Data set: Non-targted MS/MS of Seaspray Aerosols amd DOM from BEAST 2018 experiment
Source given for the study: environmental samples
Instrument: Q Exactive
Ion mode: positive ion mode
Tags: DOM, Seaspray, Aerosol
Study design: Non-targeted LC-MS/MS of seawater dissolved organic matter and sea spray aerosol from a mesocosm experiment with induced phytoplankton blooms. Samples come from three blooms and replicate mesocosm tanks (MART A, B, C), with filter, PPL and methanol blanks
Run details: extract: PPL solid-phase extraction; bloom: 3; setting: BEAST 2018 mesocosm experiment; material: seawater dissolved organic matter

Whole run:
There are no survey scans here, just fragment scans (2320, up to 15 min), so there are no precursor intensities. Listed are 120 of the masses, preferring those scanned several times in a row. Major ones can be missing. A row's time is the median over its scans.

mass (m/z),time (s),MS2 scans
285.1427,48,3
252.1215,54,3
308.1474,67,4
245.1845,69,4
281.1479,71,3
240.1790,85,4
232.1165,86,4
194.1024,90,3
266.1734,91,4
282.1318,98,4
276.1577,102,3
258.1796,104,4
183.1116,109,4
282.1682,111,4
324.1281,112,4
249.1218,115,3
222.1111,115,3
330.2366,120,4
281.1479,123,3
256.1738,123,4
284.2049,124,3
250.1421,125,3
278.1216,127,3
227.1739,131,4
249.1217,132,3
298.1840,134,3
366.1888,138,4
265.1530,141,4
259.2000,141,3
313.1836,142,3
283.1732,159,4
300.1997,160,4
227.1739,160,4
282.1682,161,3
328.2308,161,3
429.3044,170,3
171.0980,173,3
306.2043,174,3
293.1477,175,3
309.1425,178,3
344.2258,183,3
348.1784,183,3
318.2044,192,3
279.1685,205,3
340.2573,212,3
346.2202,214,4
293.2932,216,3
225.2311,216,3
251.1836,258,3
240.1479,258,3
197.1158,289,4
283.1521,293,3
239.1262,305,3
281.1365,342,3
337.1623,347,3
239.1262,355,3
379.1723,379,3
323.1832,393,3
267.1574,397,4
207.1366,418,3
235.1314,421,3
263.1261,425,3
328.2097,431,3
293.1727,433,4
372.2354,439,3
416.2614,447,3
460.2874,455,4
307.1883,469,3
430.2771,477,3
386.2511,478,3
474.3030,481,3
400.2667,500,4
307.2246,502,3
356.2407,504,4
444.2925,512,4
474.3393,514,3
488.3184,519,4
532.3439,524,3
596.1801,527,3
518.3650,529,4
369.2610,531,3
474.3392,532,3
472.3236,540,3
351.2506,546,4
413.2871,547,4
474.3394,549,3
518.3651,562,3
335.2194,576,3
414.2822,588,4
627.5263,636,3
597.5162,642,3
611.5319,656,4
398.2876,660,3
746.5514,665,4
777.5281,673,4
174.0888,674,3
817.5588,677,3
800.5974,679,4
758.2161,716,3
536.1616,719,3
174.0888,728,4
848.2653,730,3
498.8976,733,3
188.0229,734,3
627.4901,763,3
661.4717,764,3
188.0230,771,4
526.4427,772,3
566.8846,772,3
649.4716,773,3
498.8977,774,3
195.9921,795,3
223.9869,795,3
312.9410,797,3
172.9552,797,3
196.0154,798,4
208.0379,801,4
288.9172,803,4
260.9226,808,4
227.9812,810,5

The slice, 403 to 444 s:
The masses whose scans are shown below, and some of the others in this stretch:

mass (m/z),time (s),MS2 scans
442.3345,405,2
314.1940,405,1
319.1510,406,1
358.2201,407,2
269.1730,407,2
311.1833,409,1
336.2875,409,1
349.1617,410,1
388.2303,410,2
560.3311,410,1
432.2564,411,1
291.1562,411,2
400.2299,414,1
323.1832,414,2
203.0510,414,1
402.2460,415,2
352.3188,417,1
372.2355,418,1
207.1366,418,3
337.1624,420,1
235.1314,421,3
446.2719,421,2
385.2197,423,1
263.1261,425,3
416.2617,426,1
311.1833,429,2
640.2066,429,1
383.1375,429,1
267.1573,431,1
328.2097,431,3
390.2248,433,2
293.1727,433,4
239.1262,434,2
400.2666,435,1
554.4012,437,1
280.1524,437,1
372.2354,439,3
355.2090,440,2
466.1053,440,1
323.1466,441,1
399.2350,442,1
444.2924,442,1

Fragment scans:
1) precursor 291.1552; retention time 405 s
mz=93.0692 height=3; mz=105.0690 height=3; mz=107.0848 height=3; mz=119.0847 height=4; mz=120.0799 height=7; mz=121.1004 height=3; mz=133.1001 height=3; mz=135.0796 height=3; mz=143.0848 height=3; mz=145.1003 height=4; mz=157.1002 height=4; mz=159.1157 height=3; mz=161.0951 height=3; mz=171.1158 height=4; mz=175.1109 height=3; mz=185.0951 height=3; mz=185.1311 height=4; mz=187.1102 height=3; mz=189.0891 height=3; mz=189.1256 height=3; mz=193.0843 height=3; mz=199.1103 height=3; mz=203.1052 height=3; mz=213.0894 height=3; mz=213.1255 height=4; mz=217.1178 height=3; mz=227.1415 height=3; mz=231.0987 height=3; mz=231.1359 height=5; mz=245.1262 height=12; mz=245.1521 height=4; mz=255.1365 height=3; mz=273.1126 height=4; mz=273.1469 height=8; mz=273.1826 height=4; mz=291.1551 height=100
By mass alone: 135.0796 C9H11O+, 133.1001 C10H13+, 121.1004 C9H13+, 120.0799 C8H10N+, 119.0847 C9H11+, 107.0848 C8H11+, 105.0690 C8H9+, 93.0692 C7H9+. Commonly read as 120.0799 (phenylalanine immonium), though other structures fit.

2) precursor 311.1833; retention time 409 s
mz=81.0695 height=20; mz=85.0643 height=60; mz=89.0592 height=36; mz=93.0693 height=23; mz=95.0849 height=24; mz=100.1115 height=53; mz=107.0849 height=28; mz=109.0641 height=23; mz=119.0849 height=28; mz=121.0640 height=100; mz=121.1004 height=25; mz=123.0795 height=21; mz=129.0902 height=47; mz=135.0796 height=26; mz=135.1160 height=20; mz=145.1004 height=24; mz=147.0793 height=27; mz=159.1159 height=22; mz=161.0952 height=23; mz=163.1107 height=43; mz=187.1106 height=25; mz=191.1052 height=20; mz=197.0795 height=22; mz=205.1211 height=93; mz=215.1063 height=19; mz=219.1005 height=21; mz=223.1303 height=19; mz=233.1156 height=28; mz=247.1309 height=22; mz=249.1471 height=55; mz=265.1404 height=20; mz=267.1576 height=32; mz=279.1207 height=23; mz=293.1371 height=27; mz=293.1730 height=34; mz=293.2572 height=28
Best ion formula, uncertain: C17H27O5+. Estimated probability 0.82.
Annotated peaks:
- 81.0695: C6H9+
- 85.0643: C5H9O+
- 93.0693: C7H9+
- 95.0849: C7H11+
- 107.0849: C8H11+
- 109.0641: C7H9O+
- 119.0849: C9H11+
- 121.0640: C8H9O+
- 121.1004: C9H13+
- 123.0795: C8H11O+
- 129.0902: C7H13O2+
- 135.0796: C9H11O+
- 135.1160: C10H15+
- 145.1004: C11H13+
- 147.0793: C10H11O+
- 159.1159: C12H15+
- 161.0952: C11H13O+
- 163.1107: C11H15O+
- 191.1052: C12H15O2+
- 197.0795: C10H13O4+
- 205.1211: C13H17O2+
- 233.1156: C14H17O3+
- 247.1309: C15H19O3+
- 249.1471: C15H21O3+ (C2H6O2 lost)
- 267.1576: C15H23O4+ (C2H4O lost)
- 293.1730: C17H25O4+ (H2O lost)

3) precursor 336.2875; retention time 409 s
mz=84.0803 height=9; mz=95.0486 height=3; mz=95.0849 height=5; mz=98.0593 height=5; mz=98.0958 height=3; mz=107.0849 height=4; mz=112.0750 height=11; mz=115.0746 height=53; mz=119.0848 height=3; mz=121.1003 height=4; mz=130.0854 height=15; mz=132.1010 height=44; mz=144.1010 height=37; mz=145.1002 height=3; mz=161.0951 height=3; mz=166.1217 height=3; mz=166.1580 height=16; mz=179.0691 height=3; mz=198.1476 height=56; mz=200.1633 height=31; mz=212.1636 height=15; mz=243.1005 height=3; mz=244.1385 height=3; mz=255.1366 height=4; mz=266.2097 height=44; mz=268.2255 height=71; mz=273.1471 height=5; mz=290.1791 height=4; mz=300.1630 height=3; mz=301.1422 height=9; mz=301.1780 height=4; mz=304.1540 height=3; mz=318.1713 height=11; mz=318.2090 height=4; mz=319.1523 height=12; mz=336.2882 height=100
Ion C21H38NO2+, likely [M+H]+ of C21H37NO2; structure open. Estimated probability 0.71.
Annotated peaks:
- 84.0803: C5H10N+
- 95.0486: C6H7O+
- 95.0849: C7H11+
- 98.0593: C5H8NO+
- 98.0958: C6H12N+
- 107.0849: C8H11+
- 112.0750: C6H10NO+
- 115.0746: C6H11O2+
- 119.0848: C9H11+
- 121.1003: C9H13+
- 130.0854: C6H12NO2+
- 132.1010: C6H14NO2+
- 144.1010: C7H14NO2+
- 161.0951: C11H13O+
- 166.1217: C10H16NO+
- 166.1580: C11H20N+
- 198.1476: C11H20NO2+
- 200.1633: C11H22NO2+
- 212.1636: C12H22NO2+
- 266.2097: C16H28NO2+ (C5H10 lost)
- 268.2255: C16H30NO2+ (C5H8 lost)
- 336.2882: C21H38NO2+ precursor

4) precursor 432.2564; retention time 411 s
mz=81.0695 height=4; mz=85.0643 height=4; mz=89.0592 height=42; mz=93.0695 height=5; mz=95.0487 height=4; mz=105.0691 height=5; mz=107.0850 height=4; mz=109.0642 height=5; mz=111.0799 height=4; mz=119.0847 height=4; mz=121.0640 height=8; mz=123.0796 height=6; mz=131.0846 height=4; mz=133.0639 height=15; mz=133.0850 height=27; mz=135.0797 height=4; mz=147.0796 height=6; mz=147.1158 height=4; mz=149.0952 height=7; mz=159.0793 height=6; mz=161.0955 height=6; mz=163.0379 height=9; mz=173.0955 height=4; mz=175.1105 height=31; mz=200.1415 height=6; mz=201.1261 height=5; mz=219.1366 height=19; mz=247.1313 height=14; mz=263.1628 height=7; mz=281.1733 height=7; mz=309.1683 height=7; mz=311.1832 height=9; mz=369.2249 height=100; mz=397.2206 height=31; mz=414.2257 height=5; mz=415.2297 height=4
Ion C21H38NO8+, likely [M+NH4]+ of C21H34O8; structure open. Estimated probability 0.84.
Annotated peaks:
- 81.0695: C6H9+
- 85.0643: C5H9O+
- 89.0592: C4H9O2+
- 93.0695: C7H9+
- 95.0487: C6H7O+
- 105.0691: C8H9+
- 109.0642: C7H9O+
- 119.0847: C9H11+
- 121.0640: C8H9O+
- 123.0796: C8H11O+
- 133.0639: C9H9O+
- 133.0850: C6H13O3+
- 135.0797: C9H11O+
- 147.0796: C10H11O+
- 149.0952: C10H13O+
- 159.0793: C11H11O+
- 161.0955: C11H13O+
- 163.0379: C9H7O3+
- 175.1105: C12H15O+
- 200.1415: C14H18N+
- 201.1261: C14H17O+
- 219.1366: C14H19O2+
- 281.1733: C16H25O4+
- 311.1832: C17H27O5+
- 369.2249: C20H33O6+ (CH5NO2 lost)
- 397.2206: C21H33O7+ (H2O + NH3 lost)

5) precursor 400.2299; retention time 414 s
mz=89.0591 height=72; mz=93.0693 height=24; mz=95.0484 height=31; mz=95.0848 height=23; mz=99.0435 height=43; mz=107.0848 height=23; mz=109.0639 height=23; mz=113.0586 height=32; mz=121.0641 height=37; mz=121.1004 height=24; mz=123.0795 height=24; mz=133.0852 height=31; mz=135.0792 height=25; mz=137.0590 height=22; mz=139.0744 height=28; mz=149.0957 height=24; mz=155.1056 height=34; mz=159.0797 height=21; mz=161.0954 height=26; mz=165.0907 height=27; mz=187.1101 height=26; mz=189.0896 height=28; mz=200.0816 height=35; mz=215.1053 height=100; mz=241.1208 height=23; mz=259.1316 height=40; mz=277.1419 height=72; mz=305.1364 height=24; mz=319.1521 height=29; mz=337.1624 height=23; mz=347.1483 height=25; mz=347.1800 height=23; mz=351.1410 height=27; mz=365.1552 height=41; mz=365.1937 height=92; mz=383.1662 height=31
Best ion formula, uncertain: C20H34NO7+. Estimated probability 0.54.
Annotated peaks:
- 89.0591: C4H9O2+
- 93.0693: C7H9+
- 95.0484: C6H7O+
- 95.0848: C7H11+
- 99.0435: C5H7O2+
- 107.0848: C8H11+
- 109.0639: C7H9O+
- 113.0586: C6H9O2+
- 121.0641: C8H9O+
- 121.1004: C9H13+
- 123.0795: C8H11O+
- 133.0852: C6H13O3+
- 135.0792: C9H11O+
- 137.0590: C8H9O2+
- 139.0744: C8H11O2+
- 149.0957: C10H13O+
- 155.1056: C9H15O2+
- 159.0797: C11H11O+
- 161.0954: C11H13O+
- 165.0907: C10H13O2+
- 187.1101: C13H15O+
- 189.0896: C12H13O2+
- 200.0816: C13H12O2+•
- 215.1053: C14H15O2+
- 305.1364: C17H21O5+
- 319.1521: C18H23O5+
- 337.1624: C18H25O6+
- 365.1937: C20H29O6+ (H2O + NH3 lost)

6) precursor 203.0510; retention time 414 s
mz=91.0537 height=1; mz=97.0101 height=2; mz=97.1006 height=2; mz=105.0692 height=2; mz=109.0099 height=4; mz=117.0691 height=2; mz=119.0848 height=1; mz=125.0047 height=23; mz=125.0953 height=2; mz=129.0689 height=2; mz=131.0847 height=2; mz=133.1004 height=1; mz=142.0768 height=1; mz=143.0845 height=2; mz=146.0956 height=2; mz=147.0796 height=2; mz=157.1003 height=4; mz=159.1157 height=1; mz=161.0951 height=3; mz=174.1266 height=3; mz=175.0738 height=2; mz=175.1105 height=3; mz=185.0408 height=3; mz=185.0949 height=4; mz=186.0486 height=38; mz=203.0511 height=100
Tentatively Diphenylsulfoxide, [O-][S+](c1ccccc1)c1ccccc1 or a related isomer (C12H10OS, [M+H]+). Estimated probability 0.55.
Ranked candidates for C12H10OS [M+H]+:
- 0.40 Diphenylsulfoxide, [O-][S+](c1ccccc1)c1ccccc1
- 0.03 C=[S+]([O-])(C1=C=CC=C1)c1ccccc1 (in silico)
- 0.57 none of these
Annotated peaks:
- 97.0101: C5H5S+
- 105.0692: C8H9+ (C4H2OS lost)
- 109.0099: C6H5S+ (C6H6O lost)
- 117.0691: C9H9+ (C3H2OS lost)
- 125.0047: C6H5OS+ (C6H6 lost)
- 129.0689: C10H9+ (C2H2OS lost)
- 131.0847: C10H11+ (C2OS lost)
- 143.0845: C11H11+ (COS lost)
- 185.0408: C12H9S+ (H2O lost)
- 186.0486: C12H10S+•
- 203.0511: C12H11OS+ precursor

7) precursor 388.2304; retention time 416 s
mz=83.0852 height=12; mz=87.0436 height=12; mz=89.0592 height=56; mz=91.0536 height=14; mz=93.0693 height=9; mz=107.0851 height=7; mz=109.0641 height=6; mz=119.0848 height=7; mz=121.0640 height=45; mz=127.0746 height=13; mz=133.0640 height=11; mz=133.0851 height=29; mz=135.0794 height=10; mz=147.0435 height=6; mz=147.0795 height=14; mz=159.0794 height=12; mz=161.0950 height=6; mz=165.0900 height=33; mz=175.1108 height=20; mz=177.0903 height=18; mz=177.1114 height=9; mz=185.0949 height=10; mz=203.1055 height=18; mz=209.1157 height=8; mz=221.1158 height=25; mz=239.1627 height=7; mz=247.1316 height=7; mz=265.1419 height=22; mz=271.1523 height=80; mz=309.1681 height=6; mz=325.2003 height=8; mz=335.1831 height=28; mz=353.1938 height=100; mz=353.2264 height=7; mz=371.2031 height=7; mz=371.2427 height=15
Best ion formula, uncertain: C19H34NO7+. Estimated probability 0.85.
Annotated peaks:
- 83.0852: C6H11+
- 87.0436: C4H7O2+
- 89.0592: C4H9O2+
- 91.0536: C7H7+
- 93.0693: C7H9+
- 107.0851: C8H11+
- 109.0641: C7H9O+
- 119.0848: C9H11+
- 121.0640: C8H9O+
- 127.0746: C7H11O2+
- 133.0640: C9H9O+
- 133.0851: C6H13O3+
- 135.0794: C9H11O+
- 147.0435: C9H7O2+
- 147.0795: C10H11O+
- 159.0794: C11H11O+
- 161.0950: C11H13O+
- 165.0900: C10H13O2+
- 175.1108: C12H15O+
- 177.0903: C11H13O2+
- 177.1114: C8H17O4+
- 185.0949: C13H13O+
- 203.1055: C13H15O2+
- 209.1157: C12H17O3+
- 239.1627: C14H23O3+
- 271.1523: C14H23O5+
- 309.1681: C17H25O5+
- 335.1831: C19H27O5+ (2 H2O + NH3 lost)
- 353.1938: C19H29O6+ (H2O + NH3 lost)
- 371.2031: C19H31O7+ (NH3 lost)

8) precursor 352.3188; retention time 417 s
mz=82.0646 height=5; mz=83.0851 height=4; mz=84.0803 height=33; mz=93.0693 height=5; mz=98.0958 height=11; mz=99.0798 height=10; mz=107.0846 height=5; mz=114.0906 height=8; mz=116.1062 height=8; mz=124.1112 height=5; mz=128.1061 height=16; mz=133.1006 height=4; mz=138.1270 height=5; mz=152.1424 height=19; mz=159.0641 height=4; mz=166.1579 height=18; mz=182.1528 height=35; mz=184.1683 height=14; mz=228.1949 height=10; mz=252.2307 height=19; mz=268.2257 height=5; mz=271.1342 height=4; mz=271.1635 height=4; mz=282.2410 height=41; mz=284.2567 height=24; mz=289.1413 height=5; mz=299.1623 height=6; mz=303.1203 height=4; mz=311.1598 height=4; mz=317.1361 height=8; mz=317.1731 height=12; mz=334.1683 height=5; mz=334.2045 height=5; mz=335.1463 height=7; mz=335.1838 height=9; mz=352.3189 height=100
Best ion formula, uncertain: C22H42NO2+. Estimated probability 0.80.
Annotated peaks:
- 82.0646: C5H8N+
- 83.0851: C6H11+
- 84.0803: C5H10N+
- 93.0693: C7H9+
- 98.0958: C6H12N+
- 99.0798: C6H11O+
- 107.0846: C8H11+
- 114.0906: C6H12NO+
- 116.1062: C6H14NO+
- 124.1112: C8H14N+
- 128.1061: C7H14NO+
- 133.1006: C10H13+
- 138.1270: C9H16N+
- 152.1424: C10H18N+
- 166.1579: C11H20N+
- 182.1528: C11H20NO+
- 184.1683: C11H22NO+
- 228.1949: C13H26NO2+
- 252.2307: C16H30NO+
- 268.2257: C16H30NO2+ (C6H12 lost)
- 282.2410: C17H32NO2+ (C5H10 lost)
- 284.2567: C17H34NO2+ (C5H8 lost)
- 352.3189: C22H42NO2+ precursor

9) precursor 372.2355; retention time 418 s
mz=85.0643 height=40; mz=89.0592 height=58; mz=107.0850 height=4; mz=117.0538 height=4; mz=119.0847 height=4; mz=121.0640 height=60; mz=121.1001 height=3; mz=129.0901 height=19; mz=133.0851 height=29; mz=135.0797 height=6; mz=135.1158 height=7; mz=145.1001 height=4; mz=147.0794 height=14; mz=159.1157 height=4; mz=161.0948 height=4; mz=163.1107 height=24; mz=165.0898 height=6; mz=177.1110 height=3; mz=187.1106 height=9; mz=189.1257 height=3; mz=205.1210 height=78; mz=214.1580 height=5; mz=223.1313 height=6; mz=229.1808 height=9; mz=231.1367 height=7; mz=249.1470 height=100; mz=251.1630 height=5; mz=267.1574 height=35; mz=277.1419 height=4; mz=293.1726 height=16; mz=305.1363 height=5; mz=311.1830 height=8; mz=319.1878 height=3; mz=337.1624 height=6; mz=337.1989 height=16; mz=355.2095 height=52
Ion C19H34NO6+, likely [M+NH4]+ of C19H30O6; structure open. Estimated probability 0.70.
Annotated peaks:
- 85.0643: C5H9O+
- 89.0592: C4H9O2+
- 121.0640: C8H9O+
- 129.0901: C7H13O2+
- 133.0851: C6H13O3+
- 135.0797: C9H11O+
- 135.1158: C10H15+
- 145.1001: C11H13+
- 147.0794: C10H11O+
- 159.1157: C12H15+
- 161.0948: C11H13O+
- 163.1107: C11H15O+
- 165.0898: C10H13O2+
- 187.1106: C13H15O+
- 223.1313: C13H19O3+
- 251.1630: C15H23O3+
- 267.1574: C15H23O4+
- 293.1726: C17H25O4+
- 311.1830: C17H27O5+ (C2H7NO lost)
- 337.1989: C19H29O5+ (H2O + NH3 lost)
- 355.2095: C19H31O6+ (NH3 lost)

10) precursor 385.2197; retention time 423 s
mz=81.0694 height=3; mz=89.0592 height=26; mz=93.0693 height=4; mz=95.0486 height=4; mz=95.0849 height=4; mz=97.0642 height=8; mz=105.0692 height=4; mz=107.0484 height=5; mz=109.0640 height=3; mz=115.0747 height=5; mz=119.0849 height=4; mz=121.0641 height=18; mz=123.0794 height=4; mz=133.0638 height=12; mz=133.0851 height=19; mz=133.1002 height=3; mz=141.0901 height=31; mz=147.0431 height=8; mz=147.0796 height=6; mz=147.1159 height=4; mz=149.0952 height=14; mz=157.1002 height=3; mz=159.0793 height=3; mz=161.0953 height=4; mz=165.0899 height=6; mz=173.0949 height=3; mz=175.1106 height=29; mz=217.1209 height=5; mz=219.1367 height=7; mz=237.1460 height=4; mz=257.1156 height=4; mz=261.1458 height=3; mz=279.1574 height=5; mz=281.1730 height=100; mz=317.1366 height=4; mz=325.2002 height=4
Ion C20H33O7+, likely [M+H]+ of C20H32O7; structure open. Estimated probability 0.72.
Annotated peaks:
- 89.0592: C4H9O2+
- 97.0642: C6H9O+
- 105.0692: C8H9+
- 107.0484: C7H7O+
- 115.0747: C6H11O2+
- 119.0849: C9H11+
- 121.0641: C8H9O+
- 133.0638: C9H9O+
- 133.0851: C6H13O3+
- 141.0901: C8H13O2+
- 147.0431: C9H7O2+
- 147.0796: C10H11O+
- 149.0952: C10H13O+
- 161.0953: C11H13O+
- 165.0899: C10H13O2+
- 175.1106: C12H15O+
- 219.1367: C14H19O2+
- 279.1574: C16H23O4+
- 281.1730: C16H25O4+

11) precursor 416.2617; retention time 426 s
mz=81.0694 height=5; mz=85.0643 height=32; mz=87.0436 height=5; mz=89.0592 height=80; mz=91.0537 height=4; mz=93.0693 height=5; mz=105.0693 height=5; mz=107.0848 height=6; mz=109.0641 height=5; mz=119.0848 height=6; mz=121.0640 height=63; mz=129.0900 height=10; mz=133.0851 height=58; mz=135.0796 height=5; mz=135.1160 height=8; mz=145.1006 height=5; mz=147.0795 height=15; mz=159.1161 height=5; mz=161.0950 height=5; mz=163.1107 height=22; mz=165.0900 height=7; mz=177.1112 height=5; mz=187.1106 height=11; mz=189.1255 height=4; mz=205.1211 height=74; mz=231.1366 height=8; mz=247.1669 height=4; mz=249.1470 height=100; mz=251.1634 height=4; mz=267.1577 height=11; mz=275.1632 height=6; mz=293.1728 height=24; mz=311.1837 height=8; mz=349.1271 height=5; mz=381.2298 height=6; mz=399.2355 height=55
Ion C21H38NO7+, likely [M+NH4]+ of C21H34O7; structure open. Estimated probability 0.83.
Annotated peaks:
- 81.0694: C6H9+
- 85.0643: C5H9O+
- 87.0436: C4H7O2+
- 89.0592: C4H9O2+
- 91.0537: C7H7+
- 93.0693: C7H9+
- 105.0693: C8H9+
- 107.0848: C8H11+
- 109.0641: C7H9O+
- 119.0848: C9H11+
- 121.0640: C8H9O+
- 129.0900: C7H13O2+
- 133.0851: C6H13O3+
- 135.0796: C9H11O+
- 135.1160: C10H15+
- 145.1006: C11H13+
- 147.0795: C10H11O+
- 159.1161: C12H15+
- 161.0950: C11H13O+
- 163.1107: C11H15O+
- 165.0900: C10H13O2+
- 177.1112: C8H17O4+
- 187.1106: C13H15O+
- 189.1255: C13H17O+
- 205.1211: C13H17O2+
- 251.1634: C15H23O3+
- 267.1577: C15H23O4+
- 311.1837: C17H27O5+
- 399.2355: C21H35O7+ (NH3 lost)

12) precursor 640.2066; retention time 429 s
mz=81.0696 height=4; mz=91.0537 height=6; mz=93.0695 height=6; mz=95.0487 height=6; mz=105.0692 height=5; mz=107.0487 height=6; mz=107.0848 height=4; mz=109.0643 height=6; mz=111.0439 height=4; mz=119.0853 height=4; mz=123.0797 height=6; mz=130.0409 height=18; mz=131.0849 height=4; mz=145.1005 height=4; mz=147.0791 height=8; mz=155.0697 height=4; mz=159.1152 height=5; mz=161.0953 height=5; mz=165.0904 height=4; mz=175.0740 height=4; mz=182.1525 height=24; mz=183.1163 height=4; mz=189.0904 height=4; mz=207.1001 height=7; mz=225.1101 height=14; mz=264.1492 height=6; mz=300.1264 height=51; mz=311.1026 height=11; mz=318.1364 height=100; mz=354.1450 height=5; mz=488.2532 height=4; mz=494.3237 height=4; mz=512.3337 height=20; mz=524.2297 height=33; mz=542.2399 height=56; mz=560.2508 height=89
Losses from the precursor: SO3 to 560.2508. By mass alone: 147.0791 C10H11O+, 123.0797 C8H11O+, 109.0643 C7H9O+, 107.0487 C7H7O+, 95.0487 C6H7O+, 93.0695 C7H9+, 91.0537 C7H7+.

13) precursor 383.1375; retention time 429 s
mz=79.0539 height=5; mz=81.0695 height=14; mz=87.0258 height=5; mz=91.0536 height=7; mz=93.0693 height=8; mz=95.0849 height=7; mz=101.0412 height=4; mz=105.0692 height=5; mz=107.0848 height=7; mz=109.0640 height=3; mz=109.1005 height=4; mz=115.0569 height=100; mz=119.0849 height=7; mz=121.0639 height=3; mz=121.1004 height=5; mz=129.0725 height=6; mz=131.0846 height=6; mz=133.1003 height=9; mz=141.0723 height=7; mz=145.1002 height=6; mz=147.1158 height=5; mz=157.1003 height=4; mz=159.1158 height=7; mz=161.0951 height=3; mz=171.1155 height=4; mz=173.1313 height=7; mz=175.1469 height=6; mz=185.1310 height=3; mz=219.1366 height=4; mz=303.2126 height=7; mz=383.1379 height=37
By mass alone: 173.1313 C13H17+, 159.1158 C12H15+, 147.1158 C11H15+, 145.1002 C11H13+, 133.1003 C10H13+, 131.0846 C10H11+, 121.1004 C9H13+, 119.0849 C9H11+, 107.0848 C8H11+, 105.0692 C8H9+, 95.0849 C7H11+, 93.0693 C7H9+, 91.0536 C7H7+, 81.0695 C6H9+, 79.0539 C6H7+.

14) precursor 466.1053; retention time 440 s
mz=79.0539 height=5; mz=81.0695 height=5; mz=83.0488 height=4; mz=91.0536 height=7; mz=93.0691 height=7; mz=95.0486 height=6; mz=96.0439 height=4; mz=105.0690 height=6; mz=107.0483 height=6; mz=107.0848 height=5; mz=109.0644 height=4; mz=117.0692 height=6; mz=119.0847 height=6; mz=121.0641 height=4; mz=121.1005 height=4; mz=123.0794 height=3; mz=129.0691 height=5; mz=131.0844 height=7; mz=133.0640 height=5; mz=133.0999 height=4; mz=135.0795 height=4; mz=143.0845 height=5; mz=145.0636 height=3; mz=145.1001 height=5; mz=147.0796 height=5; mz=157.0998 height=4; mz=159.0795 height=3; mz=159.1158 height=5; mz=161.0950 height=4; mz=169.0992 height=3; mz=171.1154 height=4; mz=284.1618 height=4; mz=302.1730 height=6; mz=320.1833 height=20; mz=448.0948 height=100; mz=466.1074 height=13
Ranked ion formulas (unconfirmed): C22H25ClNO6S+, score 0.10. Losses from the precursor: H2O to 448.0948. By mass alone: 131.0844 C10H11+, 129.0691 C10H9+, 119.0847 C9H11+, 117.0692 C9H9+, 107.0848 C8H11+, 107.0483 C7H7O+, 105.0690 C8H9+, 95.0486 C6H7O+, 93.0691 C7H9+, 91.0536 C7H7+.

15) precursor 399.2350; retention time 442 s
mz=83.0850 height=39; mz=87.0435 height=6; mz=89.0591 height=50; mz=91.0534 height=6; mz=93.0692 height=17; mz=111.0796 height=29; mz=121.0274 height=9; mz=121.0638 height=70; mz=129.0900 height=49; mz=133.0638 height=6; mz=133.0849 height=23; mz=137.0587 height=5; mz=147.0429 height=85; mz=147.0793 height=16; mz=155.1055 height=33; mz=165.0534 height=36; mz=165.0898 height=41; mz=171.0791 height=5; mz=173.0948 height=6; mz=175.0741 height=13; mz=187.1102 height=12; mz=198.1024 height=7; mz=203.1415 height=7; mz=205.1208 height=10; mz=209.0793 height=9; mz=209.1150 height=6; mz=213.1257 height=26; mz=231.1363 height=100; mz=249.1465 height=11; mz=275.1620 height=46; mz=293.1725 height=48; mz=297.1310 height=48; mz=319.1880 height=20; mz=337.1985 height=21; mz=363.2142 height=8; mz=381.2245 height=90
Ion C21H35O7+, likely [M+H]+ of C21H34O7; structure open. Estimated probability 0.99.
Annotated peaks:
- 83.0850: C6H11+
- 87.0435: C4H7O2+
- 89.0591: C4H9O2+
- 91.0534: C7H7+
- 93.0692: C7H9+
- 111.0796: C7H11O+
- 121.0274: C7H5O2+
- 121.0638: C8H9O+
- 129.0900: C7H13O2+
- 133.0638: C9H9O+
- 133.0849: C6H13O3+
- 137.0587: C8H9O2+
- 147.0429: C9H7O2+
- 147.0793: C10H11O+
- 155.1055: C9H15O2+
- 165.0534: C9H9O3+
- 165.0898: C10H13O2+
- 171.0791: C12H11O+
- 173.0948: C12H13O+
- 175.0741: C11H11O2+
- 187.1102: C13H15O+
- 203.1415: C14H19O+
- 205.1208: C13H17O2+
- 209.0793: C11H13O4+
- 209.1150: C12H17O3+
- 213.1257: C15H17O+
- 249.1465: C15H21O3+
- 293.1725: C17H25O4+
- 297.1310: C15H21O6+
- 319.1880: C19H27O4+
- 337.1985: C19H29O5+ (C2H6O2 lost)
- 363.2142: C21H31O5+ (2 H2O lost)
- 381.2245: C21H33O6+ (H2O lost)

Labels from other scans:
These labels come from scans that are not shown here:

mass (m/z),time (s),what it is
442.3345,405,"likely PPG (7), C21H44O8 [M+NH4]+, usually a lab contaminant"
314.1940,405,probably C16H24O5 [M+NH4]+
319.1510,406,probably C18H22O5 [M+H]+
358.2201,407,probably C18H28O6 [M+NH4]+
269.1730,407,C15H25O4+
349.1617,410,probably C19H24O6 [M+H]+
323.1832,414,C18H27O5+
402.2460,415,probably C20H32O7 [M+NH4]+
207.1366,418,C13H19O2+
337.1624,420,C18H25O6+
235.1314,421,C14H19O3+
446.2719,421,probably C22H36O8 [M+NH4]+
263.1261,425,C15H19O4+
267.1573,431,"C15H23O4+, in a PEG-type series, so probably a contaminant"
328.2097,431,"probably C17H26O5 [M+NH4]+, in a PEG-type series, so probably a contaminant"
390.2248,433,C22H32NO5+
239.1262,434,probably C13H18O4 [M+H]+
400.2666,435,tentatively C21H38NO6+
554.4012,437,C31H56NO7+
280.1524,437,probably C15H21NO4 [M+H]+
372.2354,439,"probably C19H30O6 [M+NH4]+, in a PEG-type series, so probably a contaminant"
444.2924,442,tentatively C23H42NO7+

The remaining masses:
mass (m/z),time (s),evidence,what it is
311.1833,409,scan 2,"tentatively C17H27O5+, in a PEG-type series, so probably a contaminant"
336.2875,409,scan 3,probably C21H37NO2 [M+H]+
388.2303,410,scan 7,tentatively C19H34NO7+
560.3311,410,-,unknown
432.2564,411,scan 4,probably C21H34O8 [M+NH4]+
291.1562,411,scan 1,unknown
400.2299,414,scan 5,tentatively C20H34NO7+
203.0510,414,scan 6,"tentatively Diphenylsulfoxide or an isomer, C12H10OS [M+H]+, usually a lab contaminant"
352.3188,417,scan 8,tentatively C22H42NO2+
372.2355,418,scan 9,"probably C19H30O6 [M+NH4]+, in a PEG-type series, so probably a contaminant"
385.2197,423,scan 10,probably C20H32O7 [M+H]+
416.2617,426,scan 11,"probably C21H34O7 [M+NH4]+, in a PEG-type series, so probably a contaminant"
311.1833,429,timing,"probably [M+H]+ of the molecule that gives 328.2097 (C17H26O5), in a PEG-type series, so probably a contaminant"
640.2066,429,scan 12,unknown
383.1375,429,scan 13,unknown
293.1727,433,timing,"probably [M+H-H2O]+ of the molecule that gives 328.2097 (C17H26O5), in a PEG-type series, so probably a contaminant"
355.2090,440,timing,"probably [M+H]+ of the molecule that gives 372.2354 (C19H30O6), in a PEG-type series, so probably a contaminant"
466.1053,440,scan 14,unknown
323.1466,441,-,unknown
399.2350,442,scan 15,"probably C21H34O7 [M+H]+, in a PEG-type series, so probably a contaminant"

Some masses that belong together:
- At 431 s, 3 masses probably come from one molecule, C17H26O5, in a PEG-type series, so probably a contaminant: 328.2097 [M+NH4]+, 311.1833 [M+H]+ and 293.1727 [M+H-H2O]+.
- At 439 s, 2 masses probably come from one molecule, C19H30O6, in a PEG-type series, so probably a contaminant: 372.2354 [M+NH4]+ and 355.2090 [M+H]+.